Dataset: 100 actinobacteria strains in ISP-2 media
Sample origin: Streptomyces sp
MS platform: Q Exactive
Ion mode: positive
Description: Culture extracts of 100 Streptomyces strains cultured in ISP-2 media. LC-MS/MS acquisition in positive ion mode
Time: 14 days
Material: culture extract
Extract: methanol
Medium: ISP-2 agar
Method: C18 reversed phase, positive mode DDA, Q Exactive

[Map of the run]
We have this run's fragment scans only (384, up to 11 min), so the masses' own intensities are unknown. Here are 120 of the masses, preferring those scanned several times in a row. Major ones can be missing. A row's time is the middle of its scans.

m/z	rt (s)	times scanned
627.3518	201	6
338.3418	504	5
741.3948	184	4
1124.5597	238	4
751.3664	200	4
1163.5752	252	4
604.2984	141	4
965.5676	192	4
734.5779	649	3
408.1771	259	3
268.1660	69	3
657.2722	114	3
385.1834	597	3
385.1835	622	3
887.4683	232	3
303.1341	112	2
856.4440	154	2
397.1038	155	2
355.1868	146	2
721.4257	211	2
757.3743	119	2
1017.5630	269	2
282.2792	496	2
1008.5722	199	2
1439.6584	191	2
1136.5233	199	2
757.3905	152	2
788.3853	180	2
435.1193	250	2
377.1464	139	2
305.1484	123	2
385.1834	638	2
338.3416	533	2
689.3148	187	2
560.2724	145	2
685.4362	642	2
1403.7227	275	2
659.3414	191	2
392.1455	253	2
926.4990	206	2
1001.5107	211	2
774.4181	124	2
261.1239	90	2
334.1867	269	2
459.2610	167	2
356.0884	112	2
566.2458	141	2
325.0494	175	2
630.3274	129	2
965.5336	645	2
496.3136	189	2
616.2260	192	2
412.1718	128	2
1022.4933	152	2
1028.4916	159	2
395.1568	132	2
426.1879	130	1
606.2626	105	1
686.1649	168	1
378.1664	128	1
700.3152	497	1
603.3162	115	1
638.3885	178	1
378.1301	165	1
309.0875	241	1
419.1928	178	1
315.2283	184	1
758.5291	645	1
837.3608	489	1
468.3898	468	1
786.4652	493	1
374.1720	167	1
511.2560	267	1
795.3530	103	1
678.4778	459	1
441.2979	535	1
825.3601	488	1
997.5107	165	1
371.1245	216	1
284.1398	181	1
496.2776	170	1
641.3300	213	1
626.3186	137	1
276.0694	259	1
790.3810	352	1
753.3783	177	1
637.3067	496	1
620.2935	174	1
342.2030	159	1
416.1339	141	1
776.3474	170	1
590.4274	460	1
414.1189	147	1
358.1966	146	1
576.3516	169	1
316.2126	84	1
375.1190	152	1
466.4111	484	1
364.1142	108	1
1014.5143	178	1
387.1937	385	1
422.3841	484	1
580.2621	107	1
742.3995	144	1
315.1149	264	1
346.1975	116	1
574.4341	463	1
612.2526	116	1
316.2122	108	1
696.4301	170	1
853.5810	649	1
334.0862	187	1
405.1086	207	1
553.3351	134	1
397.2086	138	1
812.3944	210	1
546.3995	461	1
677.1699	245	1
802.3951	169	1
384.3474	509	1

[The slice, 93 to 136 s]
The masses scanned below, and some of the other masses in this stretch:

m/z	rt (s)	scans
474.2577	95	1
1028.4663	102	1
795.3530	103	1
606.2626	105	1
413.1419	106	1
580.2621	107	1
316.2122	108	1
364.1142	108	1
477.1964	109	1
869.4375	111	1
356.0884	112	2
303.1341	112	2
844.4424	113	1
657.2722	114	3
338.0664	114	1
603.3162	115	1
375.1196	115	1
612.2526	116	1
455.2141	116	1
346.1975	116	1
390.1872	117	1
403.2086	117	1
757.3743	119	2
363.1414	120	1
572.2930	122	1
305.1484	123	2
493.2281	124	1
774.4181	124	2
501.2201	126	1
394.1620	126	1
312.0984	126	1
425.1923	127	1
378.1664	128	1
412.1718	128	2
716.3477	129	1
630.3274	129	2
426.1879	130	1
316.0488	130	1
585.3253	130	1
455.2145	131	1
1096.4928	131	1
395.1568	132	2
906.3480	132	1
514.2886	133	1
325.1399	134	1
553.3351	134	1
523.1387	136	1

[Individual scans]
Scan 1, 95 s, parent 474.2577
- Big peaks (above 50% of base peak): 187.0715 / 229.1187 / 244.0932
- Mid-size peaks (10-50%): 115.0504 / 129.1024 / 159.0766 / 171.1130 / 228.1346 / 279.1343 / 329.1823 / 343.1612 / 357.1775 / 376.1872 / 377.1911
Tentative composition C20H36N5O8+.
Assigned peaks:
376.1872 C19H26N3O5+
357.1775 C15H25N4O6+
343.1612 C14H23N4O6+
329.1823 C14H25N4O5+
279.1343 C14H19N2O4+
244.0932 C9H14N3O5+
229.1187 C10H17N2O4+
228.1346 C10H18N3O3+
187.0715 C7H11N2O4+
171.1130 C8H15N2O2+
159.0766 C6H11N2O3+
129.1024 C6H13N2O+
115.0504 C4H7N2O2+

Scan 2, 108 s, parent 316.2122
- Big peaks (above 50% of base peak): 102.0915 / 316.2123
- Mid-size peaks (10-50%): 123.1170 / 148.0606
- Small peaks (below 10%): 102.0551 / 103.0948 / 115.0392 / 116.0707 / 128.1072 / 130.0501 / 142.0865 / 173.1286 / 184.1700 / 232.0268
Tentative composition C16H30NO5+.
Structure candidates for C16H29NO5 [M+H]+, most likely first:
0.12 CC1(C)CC(OC(=O)CCCC(=O)O)CC(C)(C)N1CCO (in silico)
0.88 not listed
Assigned peaks:
316.2123 precursor
148.0606 C5H10NO4+
142.0865 C7H12NO2+
130.0501 C5H8NO3+
123.1170 C9H15+
116.0707 C5H10NO2+
102.0915 C5H12NO+
102.0551 C4H8NO2+

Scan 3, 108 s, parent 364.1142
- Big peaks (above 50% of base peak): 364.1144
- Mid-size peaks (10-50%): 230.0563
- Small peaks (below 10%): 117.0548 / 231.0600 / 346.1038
[M+H]+ of C16H17N3O7, probably 7,8-Didemethyl-8-hydroxy-5-deazariboflavin, O=c1nc2n(CC(O)C(O)C(O)CO)c3cc(O)ccc3cc-2c(=O)[nH]1.
Structure candidates for C16H17N3O7 [M+H]+, most likely first:
0.81 7,8-Didemethyl-8-hydroxy-5-deazariboflavin, O=c1nc2n(CC(O)C(O)C(O)CO)c3cc(O)ccc3cc-2c(=O)[nH]1
0.19 not listed
Assigned peaks:
364.1144 precursor
346.1038 C16H16N3O6+ loss of H2O
230.0563 C11H8N3O3+ (piece *n1c2nc(=O)[nH]c(=O)c-2cc2ccc(O)cc21)

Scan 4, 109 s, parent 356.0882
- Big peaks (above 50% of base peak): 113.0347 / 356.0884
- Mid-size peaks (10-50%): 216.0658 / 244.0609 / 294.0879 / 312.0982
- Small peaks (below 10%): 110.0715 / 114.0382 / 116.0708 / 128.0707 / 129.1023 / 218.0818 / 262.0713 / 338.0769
Neutral losses: CO2 to 312.0982. Candidate ion formulas, none certain: C15H16F2N3O3S+ 0.56; C17H14N3O6+ 0.44. The first would be C15H15F2N3O3S as [M+H]+. If C15H16F2N3O3S+: assigned product ions: 312.0982 C14H16F2N3OS+, 294.0879 C14H14F2N3S+, 262.0713 C11H14F2NO2S+, 244.0609 C11H12F2NOS+, 129.1023 C6H13N2O+, 128.0707 C6H10NO2+, 113.0347 C4H5N2O2+. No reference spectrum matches.

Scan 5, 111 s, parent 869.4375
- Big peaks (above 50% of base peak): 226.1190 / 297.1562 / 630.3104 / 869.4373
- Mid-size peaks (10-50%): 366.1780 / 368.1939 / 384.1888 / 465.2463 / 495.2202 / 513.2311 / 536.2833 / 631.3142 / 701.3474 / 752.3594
No confident formula. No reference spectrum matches.

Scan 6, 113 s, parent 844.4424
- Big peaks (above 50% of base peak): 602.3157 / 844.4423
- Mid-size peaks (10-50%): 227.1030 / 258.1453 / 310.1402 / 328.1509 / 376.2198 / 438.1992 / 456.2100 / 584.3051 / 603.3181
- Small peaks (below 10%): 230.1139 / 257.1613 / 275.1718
Tentative composition C36H62N9O14+.
Assigned peaks:
844.4423 precursor
257.1613 C11H21N4O3+

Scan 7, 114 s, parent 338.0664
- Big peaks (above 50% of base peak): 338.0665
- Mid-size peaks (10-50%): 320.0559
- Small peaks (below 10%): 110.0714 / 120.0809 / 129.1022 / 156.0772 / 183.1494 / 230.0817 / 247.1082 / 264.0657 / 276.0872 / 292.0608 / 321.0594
Tentative composition C18H12NO6+.
Assigned peaks:
338.0665 precursor
320.0559 C18H10NO5+ loss of H2O
292.0608 C17H10NO4+ loss of CH2O2
264.0657 C16H10NO3+ loss of C2H2O3

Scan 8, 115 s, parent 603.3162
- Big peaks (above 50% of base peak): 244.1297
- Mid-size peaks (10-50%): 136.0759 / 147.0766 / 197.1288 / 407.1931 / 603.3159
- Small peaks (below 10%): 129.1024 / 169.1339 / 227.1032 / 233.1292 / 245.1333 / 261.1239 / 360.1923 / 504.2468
Likely CC(C)C(N)C(=O)N1CCCC1C(=O)NC(Cc1ccc(O)cc1)C(=O)N1CCCC1C(=O)NC(CCC(N)=O)C(=O)O or a close isomer (C29H42N6O8, [M+H]+). Likely class: Polypeptides.
Assigned peaks:
603.3159 precursor
504.2468 C24H34N5O7+ loss of C5H9NO
407.1931 C19H27N4O6+
360.1923 C19H26N3O4+
261.1239 C14H17N2O3+
244.1297 C10H18N3O4+
233.1292 C13H17N2O2+
197.1288 C10H17N2O2+
169.1339 C9H17N2O+
147.0766 C5H11N2O3+
136.0759 C8H10NO+
129.1024 C6H13N2O+

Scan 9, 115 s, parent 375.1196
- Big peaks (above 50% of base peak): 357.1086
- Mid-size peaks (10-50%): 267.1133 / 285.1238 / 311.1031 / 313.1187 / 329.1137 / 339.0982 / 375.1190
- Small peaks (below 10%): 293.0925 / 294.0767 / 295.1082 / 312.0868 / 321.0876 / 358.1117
Likely formula C18H18N2O7 ([M+H]+, ion C18H19N2O7+). Likely class: Carboxylic acids and derivatives.
Assigned peaks:
375.1190 precursor
357.1086 C18H17N2O6+ loss of H2O
339.0982 C18H15N2O5+ loss of 2 H2O
329.1137 C17H17N2O5+ loss of CH2O2
321.0876 C18H13N2O4+ loss of 3 H2O
313.1187 C17H17N2O4+ loss of CH2O3
312.0868 C17H14NO5+ loss of CH5NO2
311.1031 C17H15N2O4+ loss of CH2O2 + H2O
295.1082 C17H15N2O3+ loss of CH4O4
294.0767 C17H12NO4+
293.0925 C17H13N2O3+
285.1238 C16H17N2O3+ loss of C2H2O4
267.1133 C16H15N2O2+

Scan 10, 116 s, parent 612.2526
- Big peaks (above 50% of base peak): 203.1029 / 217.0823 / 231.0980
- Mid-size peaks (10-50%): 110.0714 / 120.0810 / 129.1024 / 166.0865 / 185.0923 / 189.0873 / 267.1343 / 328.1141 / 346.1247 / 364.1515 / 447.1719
Likely formula C26H37N5O12 ([M+H]+, ion C26H38N5O12+). Likely class: Carboxylic acids and derivatives.
Structure candidates for C26H37N5O12 [M+H]+, most likely first:
0.12 CC(O)C(N)C(=O)NC(CCC(=O)O)C(=O)NC(CC(=O)O)C(=O)NC(C(=O)NC(Cc1ccccc1)C(=O)O)C(C)O (in silico)
0.88 not listed
Assigned peaks:
447.1719 C17H27N4O10+
364.1515 C17H22N3O6+
346.1247 C13H20N3O8+
328.1141 C13H18N3O7+
267.1343 C13H19N2O4+
231.0980 C9H15N2O5+
217.0823 C8H13N2O5+
203.1029 C8H15N2O4+
189.0873 C7H13N2O4+
185.0923 C8H13N2O3+
166.0865 C9H12NO2+
129.1024 C6H13N2O+
120.0810 C8H10N+
110.0714 C5H8N3+

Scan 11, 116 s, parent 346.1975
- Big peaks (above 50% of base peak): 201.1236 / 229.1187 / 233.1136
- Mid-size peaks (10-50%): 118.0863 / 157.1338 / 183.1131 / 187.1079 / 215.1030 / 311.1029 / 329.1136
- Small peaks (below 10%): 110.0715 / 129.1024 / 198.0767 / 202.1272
Likely formula C15H27N3O6 ([M+H]+, ion C15H28N3O6+).
Assigned peaks:
233.1136 C9H17N2O5+
229.1187 C10H17N2O4+
215.1030 C9H15N2O4+
201.1236 C9H17N2O3+
198.0767 C9H12NO4+
187.1079 C8H15N2O3+
183.1131 C9H15N2O2+
157.1338 C8H17N2O+
129.1024 C6H13N2O+
118.0863 C5H12NO2+
110.0715 C5H8N3+

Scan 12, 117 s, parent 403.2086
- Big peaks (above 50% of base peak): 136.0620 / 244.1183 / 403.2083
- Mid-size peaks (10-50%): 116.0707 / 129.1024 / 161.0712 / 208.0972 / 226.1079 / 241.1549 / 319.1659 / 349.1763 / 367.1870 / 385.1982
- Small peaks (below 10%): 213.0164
Likely formula C18H30N2O8 ([M+H]+, ion C18H31N2O8+). A better scan would help confirm this.
Assigned peaks:
403.2083 precursor
385.1982 C18H29N2O7+ loss of H2O
367.1870 C18H27N2O6+ loss of 2 H2O
349.1763 C18H25N2O5+ loss of 3 H2O
319.1659 C17H23N2O4+
244.1183 C11H18NO5+
241.1549 C12H21N2O3+
226.1079 C11H16NO4+
208.0972 C11H14NO3+
161.0712 C9H9N2O+
129.1024 C6H13N2O+
116.0707 C5H10NO2+

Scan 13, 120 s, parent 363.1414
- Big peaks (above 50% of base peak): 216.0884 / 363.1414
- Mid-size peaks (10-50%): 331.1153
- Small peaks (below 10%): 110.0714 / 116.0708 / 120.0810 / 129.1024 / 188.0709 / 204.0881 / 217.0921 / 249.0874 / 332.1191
Neutral losses: CH4O to 331.1153. No confident formula. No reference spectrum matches.

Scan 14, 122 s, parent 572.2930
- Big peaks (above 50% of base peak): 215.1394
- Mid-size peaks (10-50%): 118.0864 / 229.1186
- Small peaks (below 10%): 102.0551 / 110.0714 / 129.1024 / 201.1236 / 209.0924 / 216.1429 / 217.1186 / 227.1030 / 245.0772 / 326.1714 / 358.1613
Likely formula C25H41N5O10 ([M+H]+, ion C25H42N5O10+).
Assigned peaks:
229.1186 C10H17N2O4+
215.1394 C10H19N2O3+
209.0924 C10H13N2O3+
201.1236 C9H17N2O3+
118.0864 C5H12NO2+

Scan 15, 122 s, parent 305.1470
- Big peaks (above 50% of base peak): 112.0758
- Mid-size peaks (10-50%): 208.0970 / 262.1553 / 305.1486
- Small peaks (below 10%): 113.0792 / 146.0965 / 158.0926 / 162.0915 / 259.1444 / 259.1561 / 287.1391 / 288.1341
Tentative composition C14H22N2NaO4+. Another ion of the same compound would help confirm this.
Assigned peaks:
305.1486 precursor
208.0970 C11H14NO3+ loss of C3H8NNaO
112.0758 C6H10NO+

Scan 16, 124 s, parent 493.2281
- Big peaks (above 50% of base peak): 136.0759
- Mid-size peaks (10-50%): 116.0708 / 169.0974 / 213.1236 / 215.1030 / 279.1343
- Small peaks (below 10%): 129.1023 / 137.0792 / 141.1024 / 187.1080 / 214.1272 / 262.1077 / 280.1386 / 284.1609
Likely formula C23H32N4O8 ([M+H]+, ion C23H33N4O8+).
Assigned peaks:
284.1609 C13H22N3O4+
279.1343 C14H19N2O4+
215.1030 C9H15N2O4+
213.1236 C10H17N2O3+
187.1080 C8H15N2O3+
169.0974 C8H13N2O2+
141.1024 C7H13N2O+
136.0759 C8H10NO+
129.1023 C6H13N2O+
116.0708 C5H10NO2+

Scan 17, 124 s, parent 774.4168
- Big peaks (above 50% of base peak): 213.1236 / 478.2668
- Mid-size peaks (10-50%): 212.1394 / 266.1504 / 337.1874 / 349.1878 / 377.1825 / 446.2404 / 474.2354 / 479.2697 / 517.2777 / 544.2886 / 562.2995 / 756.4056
Neutral losses: H2O to 756.4056. No confident formula. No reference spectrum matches.

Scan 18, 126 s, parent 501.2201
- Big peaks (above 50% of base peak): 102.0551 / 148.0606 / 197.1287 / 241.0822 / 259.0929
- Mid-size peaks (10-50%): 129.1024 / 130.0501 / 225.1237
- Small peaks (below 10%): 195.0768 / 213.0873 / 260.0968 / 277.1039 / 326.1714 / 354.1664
Likely formula C21H32N4O10 ([M+H]+, ion C21H33N4O10+). Likely class: Polypeptides.
Structure candidates for C21H32N4O10 [M+H]+, most likely first:
0.08 CC(C)CC(NC(=O)C1CCC(=O)N1)C(=O)NC(CCC(=O)O)C(=O)NC(CCC(=O)O)C(=O)O (in silico)
0.07 CCC(C)C(NC(=O)C1CCC(=O)N1)C(=O)NC(CCC(=O)O)C(=O)NC(CCC(=O)O)C(=O)O (in silico)
0.85 not listed
Assigned peaks:
354.1664 C16H24N3O6+
326.1714 C15H24N3O5+
277.1039 C10H17N2O7+
259.0929 C10H15N2O6+
241.0822 C10H13N2O5+
225.1237 C11H17N2O3+
213.0873 C9H13N2O4+
197.1287 C10H17N2O2+
195.0768 C9H11N2O3+
148.0606 C5H10NO4+
130.0501 C5H8NO3+
129.1024 C6H13N2O+
102.0551 C4H8NO2+

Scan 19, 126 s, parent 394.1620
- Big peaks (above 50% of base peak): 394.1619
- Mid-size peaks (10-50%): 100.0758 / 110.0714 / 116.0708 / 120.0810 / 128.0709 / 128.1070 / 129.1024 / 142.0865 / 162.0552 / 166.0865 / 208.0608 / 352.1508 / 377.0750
Tentative composition C18H24N3O7+. Another ion of the same compound would help confirm this.
Assigned peaks:
394.1619 precursor
352.1508 C16H22N3O6+ loss of C2H2O
208.0608 C10H10NO4+
166.0865 C9H12NO2+
162.0552 C9H8NO2+
142.0865 C7H12NO2+
129.1024 C6H13N2O+
128.1070 C7H14NO+
128.0709 C6H10NO2+
120.0810 C8H10N+
116.0708 C5H10NO2+
110.0714 C5H8N3+
100.0758 C5H10NO+

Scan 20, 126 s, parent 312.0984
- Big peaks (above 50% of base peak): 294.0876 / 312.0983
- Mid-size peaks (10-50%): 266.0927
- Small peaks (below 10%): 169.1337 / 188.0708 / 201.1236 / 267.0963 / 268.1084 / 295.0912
Likely formula C16H13N3O4 ([M+H]+, ion C16H14N3O4+).
Structure candidates for C16H13N3O4 [M+H]+, most likely first:
0.36 Cc1nc2c(N)c3nc(C)c(C(=O)O)cc3cc2cc1C(=O)O
0.03 COc1ccn2c3c(nc2c1)-c1[nH]c(=O)c(C(=O)O)cc1CC3
0.61 not listed
Assigned peaks:
312.0983 precursor
294.0876 C16H12N3O3+ loss of H2O
268.1084 C15H14N3O2+ loss of CO2
266.0927 C15H12N3O2+ loss of CH2O2
188.0708 C11H10NO2+

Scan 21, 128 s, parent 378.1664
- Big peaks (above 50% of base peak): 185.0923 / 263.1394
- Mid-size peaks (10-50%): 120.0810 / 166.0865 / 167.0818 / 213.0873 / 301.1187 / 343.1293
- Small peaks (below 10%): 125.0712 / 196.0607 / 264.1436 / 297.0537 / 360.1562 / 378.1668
[M+H]+ of C18H23N3O6; a weak lead is Asp-Pro-Phe, NC(CC(=O)O)C(=O)N1CCCC1C(=O)NC(Cc1ccccc1)C(=O)O or something close to it. Likely class: Polypeptides.
Assigned peaks:
378.1668 precursor
360.1562 C18H22N3O5+ loss of H2O
343.1293 C18H19N2O5+ loss of H2O + NH3
301.1187 C16H17N2O4+ loss of C2H7NO2
263.1394 C14H19N2O3+
213.0873 C9H13N2O4+
196.0607 C9H10NO4+
185.0923 C8H13N2O3+
167.0818 C8H11N2O2+
166.0865 C9H12NO2+
125.0712 C6H9N2O+
120.0810 C8H10N+

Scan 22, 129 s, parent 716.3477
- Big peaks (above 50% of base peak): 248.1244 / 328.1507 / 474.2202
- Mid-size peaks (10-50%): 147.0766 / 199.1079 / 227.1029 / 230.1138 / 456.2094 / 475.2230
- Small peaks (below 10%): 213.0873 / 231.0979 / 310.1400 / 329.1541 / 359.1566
Tentative composition C30H50N7O13+.
Assigned peaks:
199.1079 C9H15N2O3+
147.0766 C5H11N2O3+

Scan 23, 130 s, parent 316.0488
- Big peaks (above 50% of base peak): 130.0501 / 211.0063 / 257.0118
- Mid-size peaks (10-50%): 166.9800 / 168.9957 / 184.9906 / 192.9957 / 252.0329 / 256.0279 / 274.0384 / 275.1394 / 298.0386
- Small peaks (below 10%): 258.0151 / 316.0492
Likely formula C12H13NO7S ([M+H]+, ion C12H14NO7S+). Likely class: Carboxylic acids and derivatives.
Assigned peaks:
316.0492 precursor
298.0386 C12H12NO6S+ loss of H2O
274.0384 C10H12NO6S+ loss of C2H2O
257.0118 C10H9O6S+ loss of C2H5NO
256.0279 C10H10NO5S+ loss of C2H4O2
252.0329 C11H10NO4S+ loss of CH2O2 + H2O
211.0063 C9H7O4S+
192.9957 C9H5O3S+
184.9906 C7H5O4S+
168.9957 C7H5O3S+
130.0501 C5H8NO3+

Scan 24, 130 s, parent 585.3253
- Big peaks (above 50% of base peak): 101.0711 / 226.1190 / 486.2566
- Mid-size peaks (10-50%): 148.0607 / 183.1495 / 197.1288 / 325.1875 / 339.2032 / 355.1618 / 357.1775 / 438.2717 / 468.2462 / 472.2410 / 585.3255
[M+H]+ of C26H44N6O9; a weak lead is CC(C)CC(NC(=O)C(CCC(N)=O)NC(=O)C1CCCN1C(=O)C(N)C(C)C)C(=O)NC(CCC(=O)O)C(=O)O or something close to it. Likely class: Polypeptides.
Structure candidates for C26H44N6O9 [M+H]+, most likely first:
0.22 CC(C)CC(NC(=O)C(CCC(N)=O)NC(=O)C1CCCN1C(=O)C(N)C(C)C)C(=O)NC(CCC(=O)O)C(=O)O
0.04 CCC(C)C(NC(=O)C(CCC(N)=O)NC(=O)C1CCCN1C(=O)C(N)C(C)C)C(=O)NC(CCC(=O)O)C(=O)O (in silico)
0.74 not listed
Assigned peaks:
585.3255 precursor
486.2566 C21H36N5O8+ loss of C5H9NO
472.2410 C20H34N5O8+
468.2462 C21H34N5O7+
357.1775 C15H25N4O6+
355.1618 C15H23N4O6+
226.1190 C10H16N3O3+
197.1288 C10H17N2O2+
183.1495 C10H19N2O+
148.0607 C5H10NO4+
101.0711 C4H9N2O+

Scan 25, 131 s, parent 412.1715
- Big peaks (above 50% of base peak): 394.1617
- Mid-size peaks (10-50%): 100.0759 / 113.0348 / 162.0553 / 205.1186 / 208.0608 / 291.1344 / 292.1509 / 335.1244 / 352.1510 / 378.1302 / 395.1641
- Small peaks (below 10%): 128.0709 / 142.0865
Likely formula C18H25N3O8 ([M+H]+, ion C18H26N3O8+). Likely class: Carboxylic acids and derivatives.
Structure candidates for C18H25N3O8 [M+H]+, most likely first:
0.12 CC(=O)N(O)CCCCC(NC(=O)C(CO)NC(=O)c1ccccc1O)C(=O)O (in silico)
0.88 not listed
Assigned peaks:
394.1617 C18H24N3O7+ loss of H2O
378.1302 C17H20N3O7+
352.1510 C16H22N3O6+ loss of C2H4O2
335.1244 C16H19N2O6+ loss of C2H7NO2
292.1509 C11H22N3O6+
291.1344 C15H19N2O4+
208.0608 C10H10NO4+
205.1186 C8H17N2O4+
162.0553 C9H8NO2+
142.0865 C7H12NO2+
128.0709 C6H10NO2+
113.0348 C4H5N2O2+
100.0759 C5H10NO+

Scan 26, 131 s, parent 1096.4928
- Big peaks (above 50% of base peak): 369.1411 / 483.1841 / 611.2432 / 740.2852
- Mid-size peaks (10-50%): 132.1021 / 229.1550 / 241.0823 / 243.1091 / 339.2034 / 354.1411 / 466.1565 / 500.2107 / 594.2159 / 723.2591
Fragments with one fitting formula: 132.1021 C6H14NO2+. No confident formula. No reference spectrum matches.

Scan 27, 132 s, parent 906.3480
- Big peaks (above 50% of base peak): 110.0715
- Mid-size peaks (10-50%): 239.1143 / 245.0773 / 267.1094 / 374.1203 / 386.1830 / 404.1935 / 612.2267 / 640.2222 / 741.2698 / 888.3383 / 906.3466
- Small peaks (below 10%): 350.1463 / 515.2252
Likely formula C38H51N9O17 ([M+H]+, ion C38H52N9O17+).
Assigned peaks:
906.3466 precursor
888.3383 C38H50N9O16+ loss of H2O
239.1143 C10H15N4O3+
110.0715 C5H8N3+

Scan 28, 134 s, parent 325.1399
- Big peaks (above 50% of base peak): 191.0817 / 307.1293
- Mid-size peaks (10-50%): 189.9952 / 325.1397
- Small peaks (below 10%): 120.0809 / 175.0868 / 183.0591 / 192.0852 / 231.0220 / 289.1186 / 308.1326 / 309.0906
[M+H]+ of C15H20N2O6; best candidate, uncertain: Quinoxalinedione + 2Methyl +, Cc1cc2[nH]c(=O)c(=O)n(CC(O)C(O)C(O)CO)c2cc1C. Likely class: Diazanaphthalenes.
Structure candidates for C15H20N2O6 [M+H]+, most likely first:
0.57 Quinoxalinedione + 2Methyl +, Cc1cc2[nH]c(=O)c(=O)n(CC(O)C(O)C(O)CO)c2cc1C
0.04 CC1NC(=O)c2ccccc2N(CC(O)C(O)C(O)CO)C1=O
0.04 Cc1cc2[nH]c(=O)c(=O)[nH]c2c(CC(O)C(O)C(O)CO)c1C
0.35 not listed
Assigned peaks:
325.1397 precursor
307.1293 C15H19N2O5+ loss of H2O
289.1186 C15H17N2O4+ loss of 2 H2O
191.0817 C10H11N2O2+

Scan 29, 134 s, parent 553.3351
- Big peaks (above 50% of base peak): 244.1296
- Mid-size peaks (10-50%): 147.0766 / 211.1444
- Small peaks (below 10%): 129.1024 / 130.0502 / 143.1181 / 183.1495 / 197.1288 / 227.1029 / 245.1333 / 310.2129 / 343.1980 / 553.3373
[M+H]+ of C26H44N6O7; a weak lead is CC(C)CC(N)C(=O)N1CCCC1C(=O)NC(C(=O)N1CCCC1C(=O)NC(CCC(N)=O)C(=O)O)C(C)C or something close to it.
Assigned peaks:
553.3373 precursor
343.1980 C15H27N4O5+
244.1296 C10H18N3O4+
211.1444 C11H19N2O2+
183.1495 C10H19N2O+
147.0766 C5H11N2O3+

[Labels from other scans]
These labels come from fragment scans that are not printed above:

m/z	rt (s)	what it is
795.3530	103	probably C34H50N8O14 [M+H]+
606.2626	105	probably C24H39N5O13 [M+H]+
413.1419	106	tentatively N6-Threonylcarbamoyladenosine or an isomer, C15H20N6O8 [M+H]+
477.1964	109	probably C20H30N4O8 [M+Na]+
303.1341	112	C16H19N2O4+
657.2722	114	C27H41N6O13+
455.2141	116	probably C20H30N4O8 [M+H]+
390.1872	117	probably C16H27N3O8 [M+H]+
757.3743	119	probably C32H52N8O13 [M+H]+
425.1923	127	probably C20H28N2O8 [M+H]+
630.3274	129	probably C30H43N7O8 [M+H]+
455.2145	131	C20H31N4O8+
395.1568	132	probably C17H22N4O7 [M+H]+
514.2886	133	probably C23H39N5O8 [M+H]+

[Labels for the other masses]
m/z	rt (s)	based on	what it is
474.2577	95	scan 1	tentatively C20H36N5O8+
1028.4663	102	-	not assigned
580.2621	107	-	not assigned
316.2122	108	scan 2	tentatively C16H30NO5+
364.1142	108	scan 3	likely 7,8-Didemethyl-8-hydroxy-5-deazariboflavin, C16H17N3O7 [M+H]+
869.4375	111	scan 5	not assigned
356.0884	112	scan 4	not assigned
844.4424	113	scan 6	tentatively C36H62N9O14+
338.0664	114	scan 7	tentatively C18H12NO6+
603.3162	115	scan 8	likely CC(C)C(N)C(=O)N1CCCC1C(=O)NC(Cc1ccc(O)cc1)C(=O)N1CCCC1C(=O)NC(CCC(N)=O)C(=O)O or an isomer, C29H42N6O8 [M+H]+
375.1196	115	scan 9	probably C18H18N2O7 [M+H]+
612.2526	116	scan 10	probably C26H37N5O12 [M+H]+
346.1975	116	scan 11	probably C15H27N3O6 [M+H]+
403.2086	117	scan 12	probably C18H30N2O8 [M+H]+
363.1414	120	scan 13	not assigned
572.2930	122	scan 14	probably C25H41N5O10 [M+H]+
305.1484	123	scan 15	tentatively C14H22N2NaO4+
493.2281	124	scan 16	probably C23H32N4O8 [M+H]+
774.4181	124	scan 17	not assigned
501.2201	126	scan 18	probably C21H32N4O10 [M+H]+
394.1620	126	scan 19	tentatively C18H24N3O7+
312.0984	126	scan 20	probably C16H13N3O4 [M+H]+
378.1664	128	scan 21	tentatively Asp-Pro-Phe or an isomer, C18H23N3O6 [M+H]+
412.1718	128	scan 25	probably C18H25N3O8 [M+H]+
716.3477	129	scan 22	tentatively C30H50N7O13+
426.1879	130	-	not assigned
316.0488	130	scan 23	probably C12H13NO7S [M+H]+
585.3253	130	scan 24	tentatively CC(C)CC(NC(=O)C(CCC(N)=O)NC(=O)C1CCCN1C(=O)C(N)C(C)C)C(=O)NC(CCC(=O)O)C(=O)O or an isomer, C26H44N6O9 [M+H]+
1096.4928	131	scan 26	not assigned
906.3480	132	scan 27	probably C38H51N9O17 [M+H]+
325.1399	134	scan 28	tentatively Quinoxalinedione + 2Methyl +, C15H20N2O6 [M+H]+
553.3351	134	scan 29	tentatively CC(C)CC(N)C(=O)N1CCCC1C(=O)NC(C(=O)N1CCCC1C(=O)NC(CCC(N)=O)C(=O)O)C(C)C or an isomer, C26H44N6O7 [M+H]+
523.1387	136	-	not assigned